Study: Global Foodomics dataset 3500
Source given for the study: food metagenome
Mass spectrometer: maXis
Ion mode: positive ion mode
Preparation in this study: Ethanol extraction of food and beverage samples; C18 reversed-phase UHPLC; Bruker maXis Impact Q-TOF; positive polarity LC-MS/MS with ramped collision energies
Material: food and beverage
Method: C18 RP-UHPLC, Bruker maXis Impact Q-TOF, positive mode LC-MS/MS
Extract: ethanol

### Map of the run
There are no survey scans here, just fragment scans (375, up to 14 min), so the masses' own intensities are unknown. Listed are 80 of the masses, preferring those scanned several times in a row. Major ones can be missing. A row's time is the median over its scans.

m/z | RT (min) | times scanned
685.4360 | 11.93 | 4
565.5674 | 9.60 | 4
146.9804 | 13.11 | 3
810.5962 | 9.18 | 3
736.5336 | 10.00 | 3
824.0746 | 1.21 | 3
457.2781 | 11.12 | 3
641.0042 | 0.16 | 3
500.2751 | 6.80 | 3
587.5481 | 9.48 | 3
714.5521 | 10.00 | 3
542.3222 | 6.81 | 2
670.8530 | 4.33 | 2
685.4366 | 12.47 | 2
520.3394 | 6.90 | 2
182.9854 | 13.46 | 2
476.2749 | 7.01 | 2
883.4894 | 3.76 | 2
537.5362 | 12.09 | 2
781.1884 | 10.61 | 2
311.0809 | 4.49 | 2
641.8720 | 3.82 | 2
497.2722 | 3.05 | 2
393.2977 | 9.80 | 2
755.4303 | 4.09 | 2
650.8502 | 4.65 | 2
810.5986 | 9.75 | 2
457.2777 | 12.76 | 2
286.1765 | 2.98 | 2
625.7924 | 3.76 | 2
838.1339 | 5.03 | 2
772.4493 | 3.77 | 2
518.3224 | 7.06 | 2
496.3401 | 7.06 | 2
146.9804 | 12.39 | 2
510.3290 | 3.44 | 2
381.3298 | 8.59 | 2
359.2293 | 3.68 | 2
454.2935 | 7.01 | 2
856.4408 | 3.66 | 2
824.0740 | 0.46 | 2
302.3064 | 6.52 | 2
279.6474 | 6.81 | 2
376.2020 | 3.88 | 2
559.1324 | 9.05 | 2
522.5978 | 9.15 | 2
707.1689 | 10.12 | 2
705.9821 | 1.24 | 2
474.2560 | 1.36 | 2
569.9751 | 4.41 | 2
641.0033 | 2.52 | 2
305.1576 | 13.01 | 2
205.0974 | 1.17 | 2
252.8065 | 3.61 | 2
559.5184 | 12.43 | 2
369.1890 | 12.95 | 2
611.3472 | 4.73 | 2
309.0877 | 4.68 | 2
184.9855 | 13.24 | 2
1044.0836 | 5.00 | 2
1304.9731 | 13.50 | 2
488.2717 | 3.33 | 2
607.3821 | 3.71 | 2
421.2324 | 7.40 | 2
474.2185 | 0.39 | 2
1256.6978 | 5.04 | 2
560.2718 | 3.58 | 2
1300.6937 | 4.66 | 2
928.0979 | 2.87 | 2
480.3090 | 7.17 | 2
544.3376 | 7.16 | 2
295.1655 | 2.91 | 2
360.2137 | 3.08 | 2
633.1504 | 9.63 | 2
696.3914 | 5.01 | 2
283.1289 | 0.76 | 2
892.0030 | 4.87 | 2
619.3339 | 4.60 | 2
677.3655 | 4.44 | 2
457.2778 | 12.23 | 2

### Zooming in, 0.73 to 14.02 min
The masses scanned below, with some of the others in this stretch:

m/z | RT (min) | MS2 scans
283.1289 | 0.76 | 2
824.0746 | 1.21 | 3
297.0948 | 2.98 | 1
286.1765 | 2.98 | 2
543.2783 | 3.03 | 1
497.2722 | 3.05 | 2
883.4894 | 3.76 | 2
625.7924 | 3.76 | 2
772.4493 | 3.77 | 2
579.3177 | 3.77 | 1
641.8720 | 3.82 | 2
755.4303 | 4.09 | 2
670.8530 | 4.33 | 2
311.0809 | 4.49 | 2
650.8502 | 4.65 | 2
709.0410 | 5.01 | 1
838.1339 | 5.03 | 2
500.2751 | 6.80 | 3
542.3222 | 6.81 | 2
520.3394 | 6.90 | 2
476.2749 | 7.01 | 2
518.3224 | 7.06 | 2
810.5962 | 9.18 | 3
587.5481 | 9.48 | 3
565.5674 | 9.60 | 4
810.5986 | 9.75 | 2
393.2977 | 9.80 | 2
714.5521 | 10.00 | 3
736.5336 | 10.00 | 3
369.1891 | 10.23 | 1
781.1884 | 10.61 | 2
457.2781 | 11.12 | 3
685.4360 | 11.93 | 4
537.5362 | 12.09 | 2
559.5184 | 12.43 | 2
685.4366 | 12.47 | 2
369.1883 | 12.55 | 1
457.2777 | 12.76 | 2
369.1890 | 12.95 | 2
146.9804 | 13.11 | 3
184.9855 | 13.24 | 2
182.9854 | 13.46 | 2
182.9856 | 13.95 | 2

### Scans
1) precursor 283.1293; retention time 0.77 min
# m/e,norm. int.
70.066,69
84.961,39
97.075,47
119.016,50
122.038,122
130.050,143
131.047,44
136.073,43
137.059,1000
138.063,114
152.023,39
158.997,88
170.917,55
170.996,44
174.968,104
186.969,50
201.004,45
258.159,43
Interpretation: Fragments with one fitting formula: 130.050 C5H8NO3+, 70.066 C4H8N+. Tentative formulas, best first: C13H19N2O5+, score 0.21. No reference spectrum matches.

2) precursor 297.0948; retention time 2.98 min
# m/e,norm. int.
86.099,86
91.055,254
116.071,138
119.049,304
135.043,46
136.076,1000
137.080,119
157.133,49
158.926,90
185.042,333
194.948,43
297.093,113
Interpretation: Fragments with one fitting formula: 136.076 C8H10NO+, 116.071 C5H10NO2+, 91.055 C7H7+. Commonly read as 136.076 (tyrosine immonium), 91.055 (benzyl or tropylium), though other structures fit. Formula: undetermined. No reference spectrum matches.

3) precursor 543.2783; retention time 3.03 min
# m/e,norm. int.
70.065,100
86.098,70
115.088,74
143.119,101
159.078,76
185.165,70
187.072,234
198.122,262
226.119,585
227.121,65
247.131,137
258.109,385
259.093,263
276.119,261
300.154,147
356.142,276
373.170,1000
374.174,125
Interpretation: Ion C23H39N6O9+, likely [M+H]+ of C23H38N6O9; structure open.
Candidates for C23H38N6O9 [M+H]+, with the chance of each:
0.12 CCC(C)C(NC(=O)CN)C(=O)N1CCCC1C(=O)NC(CCC(N)=O)C(=O)NC(CCC(=O)O)C(=O)O (in silico)
0.09 CC(C)CC(NC(=O)CN)C(=O)N1CCCC1C(=O)NC(CCC(N)=O)C(=O)NC(CCC(=O)O)C(=O)O (in silico)
0.79 none of these
Peak assignments:
356.142: C10H22N5O9+ loss of C13H17N
276.119: C10H18N3O6+
259.093: C10H15N2O6+
258.109: C10H16N3O5+
247.131: C11H15N6O+
226.119: C10H16N3O3+
198.122: C7H14N6O+•
185.165: C10H21N2O+
159.078: C6H11N2O3+
143.119: C7H15N2O+
86.098: C5H12N+
70.065: C4H8N+

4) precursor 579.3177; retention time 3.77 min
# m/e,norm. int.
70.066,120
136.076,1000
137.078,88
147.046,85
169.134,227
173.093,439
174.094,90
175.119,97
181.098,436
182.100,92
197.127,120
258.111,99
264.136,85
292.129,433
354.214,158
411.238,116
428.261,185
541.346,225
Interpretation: Fragments with one fitting formula: 173.093 C7H13N2O3+, 169.134 C9H17N2O+, 136.076 C8H10NO+, 70.066 C4H8N+. Commonly read as 136.076 (tyrosine immonium), though other structures fit. Formula: undetermined. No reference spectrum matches.

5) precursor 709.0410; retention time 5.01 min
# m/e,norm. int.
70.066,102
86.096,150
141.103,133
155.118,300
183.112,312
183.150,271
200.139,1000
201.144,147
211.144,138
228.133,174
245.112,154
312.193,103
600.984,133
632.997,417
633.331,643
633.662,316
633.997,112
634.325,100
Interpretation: Fragments with one fitting formula: 155.118 C8H15N2O+, 86.096 C5H12N+. Formula: undetermined. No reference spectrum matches.

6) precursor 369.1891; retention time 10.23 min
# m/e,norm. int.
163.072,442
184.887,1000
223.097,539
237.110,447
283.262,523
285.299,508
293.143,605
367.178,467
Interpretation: Tentative composition C17H30NaO7+. Another ion of the same compound would help confirm this.

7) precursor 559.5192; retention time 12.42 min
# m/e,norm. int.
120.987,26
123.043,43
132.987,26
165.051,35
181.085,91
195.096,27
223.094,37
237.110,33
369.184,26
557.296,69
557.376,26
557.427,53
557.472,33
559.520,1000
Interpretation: Tentative composition C34H68N2NaO2+. Another ion of the same compound would help confirm this.

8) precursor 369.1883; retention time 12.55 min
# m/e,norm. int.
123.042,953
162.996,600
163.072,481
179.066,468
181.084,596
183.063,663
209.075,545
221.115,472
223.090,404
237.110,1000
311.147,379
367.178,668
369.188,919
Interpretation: Tentative composition C17H30NaO7+. This spectrum alone may not be enough to confirm it.
Peak assignments:
369.188: C17H30NaO7+ precursor
311.147: C14H24NaO6+ loss of C3H6O
237.110: C11H18NaO4+ loss of C6H12O3
221.115: C11H18NaO3+ loss of C6H12O4
183.063: C7H12NaO4+ loss of C10H18O3
181.084: C8H14NaO3+ loss of C9H16O4
163.072: C8H12NaO2+
123.042: C5H8NaO2+

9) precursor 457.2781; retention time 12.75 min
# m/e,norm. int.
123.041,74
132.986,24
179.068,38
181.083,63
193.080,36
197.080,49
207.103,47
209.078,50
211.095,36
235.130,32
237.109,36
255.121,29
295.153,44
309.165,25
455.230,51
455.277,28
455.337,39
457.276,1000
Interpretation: Tentative composition C22H42NaO8+. This scan alone may not settle the call.
Candidates for C22H42O8 [M+Na]+, with the chance of each:
0.12 CCCCCCCCCCCC(=O)OCC(O)C1OCC(OCCO)C1OCCO
0.88 none of these
Peak assignments:
457.276: C22H42NaO8+ precursor
295.153: C14H24NaO5+ loss of C8H18O3
255.121: C11H20NaO5+
235.130: C12H20NaO3+
211.095: C9H16NaO4+
209.078: C9H14NaO4+
207.103: C12H15O3+
181.083: C8H14NaO3+
179.068: C8H12NaO3+
123.041: C5H8NaO2+

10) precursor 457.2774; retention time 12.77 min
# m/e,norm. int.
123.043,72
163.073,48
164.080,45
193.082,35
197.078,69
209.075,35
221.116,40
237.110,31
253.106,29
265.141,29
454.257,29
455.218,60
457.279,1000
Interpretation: Tentative composition C22H42NaO8+. This scan alone may not settle the call.
Candidates for C22H42O8 [M+Na]+, with the chance of each:
0.12 CCCCCCCCCCCC(=O)OCC(O)C1OCC(OCCO)C1OCCO
0.88 none of these
Peak assignments:
457.279: C22H42NaO8+ precursor
265.141: C13H22NaO4+ loss of C9H20O4
253.106: C11H18NaO5+
237.110: C11H18NaO4+
221.116: C11H18NaO3+
197.078: C8H14NaO4+
163.073: C8H12NaO2+
123.043: C5H8NaO2+

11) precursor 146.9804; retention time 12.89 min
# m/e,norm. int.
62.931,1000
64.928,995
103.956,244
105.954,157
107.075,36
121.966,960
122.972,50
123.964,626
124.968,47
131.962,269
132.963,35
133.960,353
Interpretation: Likely inorganic or metal-containing ion.

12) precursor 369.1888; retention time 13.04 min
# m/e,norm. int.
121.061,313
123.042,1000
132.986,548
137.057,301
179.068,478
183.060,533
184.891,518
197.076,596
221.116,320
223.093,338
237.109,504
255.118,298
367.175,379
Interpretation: Tentative composition C17H30NaO7+. Another ion of the same compound would help confirm this.

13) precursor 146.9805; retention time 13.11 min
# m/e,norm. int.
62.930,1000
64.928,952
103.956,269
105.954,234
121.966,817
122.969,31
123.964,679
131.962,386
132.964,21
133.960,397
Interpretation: Likely inorganic or metal-containing ion.

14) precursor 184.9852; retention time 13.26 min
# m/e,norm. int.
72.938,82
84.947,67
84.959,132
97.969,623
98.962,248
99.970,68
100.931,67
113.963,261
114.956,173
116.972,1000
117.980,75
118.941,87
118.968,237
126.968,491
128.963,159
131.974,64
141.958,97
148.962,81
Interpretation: Likely inorganic or metal-containing ion.

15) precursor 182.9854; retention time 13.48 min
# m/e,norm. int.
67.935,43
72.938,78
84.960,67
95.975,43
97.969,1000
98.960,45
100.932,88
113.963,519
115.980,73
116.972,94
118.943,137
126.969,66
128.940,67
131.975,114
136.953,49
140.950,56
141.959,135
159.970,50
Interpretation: Likely inorganic or metal-containing ion.

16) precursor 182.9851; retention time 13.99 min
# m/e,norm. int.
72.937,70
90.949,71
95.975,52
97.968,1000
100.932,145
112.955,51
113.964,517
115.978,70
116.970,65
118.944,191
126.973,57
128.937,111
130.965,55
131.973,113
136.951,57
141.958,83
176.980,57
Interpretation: Likely inorganic or metal-containing ion.

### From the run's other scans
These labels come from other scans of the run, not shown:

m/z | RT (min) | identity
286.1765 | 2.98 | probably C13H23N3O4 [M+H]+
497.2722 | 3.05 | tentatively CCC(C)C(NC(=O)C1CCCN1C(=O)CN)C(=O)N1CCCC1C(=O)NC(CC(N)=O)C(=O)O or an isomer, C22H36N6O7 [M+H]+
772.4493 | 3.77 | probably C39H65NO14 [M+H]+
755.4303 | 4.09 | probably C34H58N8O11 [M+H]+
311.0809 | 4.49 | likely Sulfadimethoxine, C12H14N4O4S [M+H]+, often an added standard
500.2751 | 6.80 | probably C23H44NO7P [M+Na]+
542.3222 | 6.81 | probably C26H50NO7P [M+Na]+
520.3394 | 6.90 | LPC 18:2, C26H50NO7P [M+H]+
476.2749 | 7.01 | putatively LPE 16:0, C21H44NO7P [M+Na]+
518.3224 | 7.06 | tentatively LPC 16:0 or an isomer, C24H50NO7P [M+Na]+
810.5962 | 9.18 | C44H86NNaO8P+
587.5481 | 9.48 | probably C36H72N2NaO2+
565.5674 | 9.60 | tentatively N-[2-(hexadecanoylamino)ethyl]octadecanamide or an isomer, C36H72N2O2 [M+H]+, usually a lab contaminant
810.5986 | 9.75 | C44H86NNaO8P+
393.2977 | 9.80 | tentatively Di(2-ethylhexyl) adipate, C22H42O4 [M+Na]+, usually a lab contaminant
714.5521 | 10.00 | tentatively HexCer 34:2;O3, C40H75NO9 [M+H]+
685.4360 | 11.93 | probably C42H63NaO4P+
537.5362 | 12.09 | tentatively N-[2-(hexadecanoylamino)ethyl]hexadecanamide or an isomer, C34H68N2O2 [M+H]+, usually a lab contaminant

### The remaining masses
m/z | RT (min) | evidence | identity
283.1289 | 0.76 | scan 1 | no label
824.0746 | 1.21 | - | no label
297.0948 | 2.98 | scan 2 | no label
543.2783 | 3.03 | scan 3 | probably C23H38N6O9 [M+H]+
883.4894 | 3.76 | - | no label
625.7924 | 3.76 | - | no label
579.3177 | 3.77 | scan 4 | no label
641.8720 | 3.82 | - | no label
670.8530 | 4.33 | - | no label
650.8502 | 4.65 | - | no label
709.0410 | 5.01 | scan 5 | no label
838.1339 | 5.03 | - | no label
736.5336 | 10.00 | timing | probably [M+Na]+ of the molecule that gives 714.5521 (tentatively HexCer 34:2;O3)
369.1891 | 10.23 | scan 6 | tentatively C17H30NaO7+
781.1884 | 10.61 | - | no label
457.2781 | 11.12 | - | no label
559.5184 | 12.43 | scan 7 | tentatively C34H68N2NaO2+
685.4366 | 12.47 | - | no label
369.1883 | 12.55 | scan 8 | tentatively C17H30NaO7+
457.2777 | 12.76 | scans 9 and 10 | tentatively C22H42NaO8+
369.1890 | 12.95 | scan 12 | tentatively C17H30NaO7+
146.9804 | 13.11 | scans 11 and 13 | probably an inorganic or metal-containing ion
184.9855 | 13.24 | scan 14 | probably an inorganic or metal-containing ion
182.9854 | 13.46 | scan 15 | probably an inorganic or metal-containing ion
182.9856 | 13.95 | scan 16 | probably an inorganic or metal-containing ion

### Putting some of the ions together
- At 10.00 min, 2 masses probably come from one molecule, tentatively HexCer 34:2;O3 (C40H75NO9): 714.5521 [M+H]+ and 736.5336 [M+Na]+.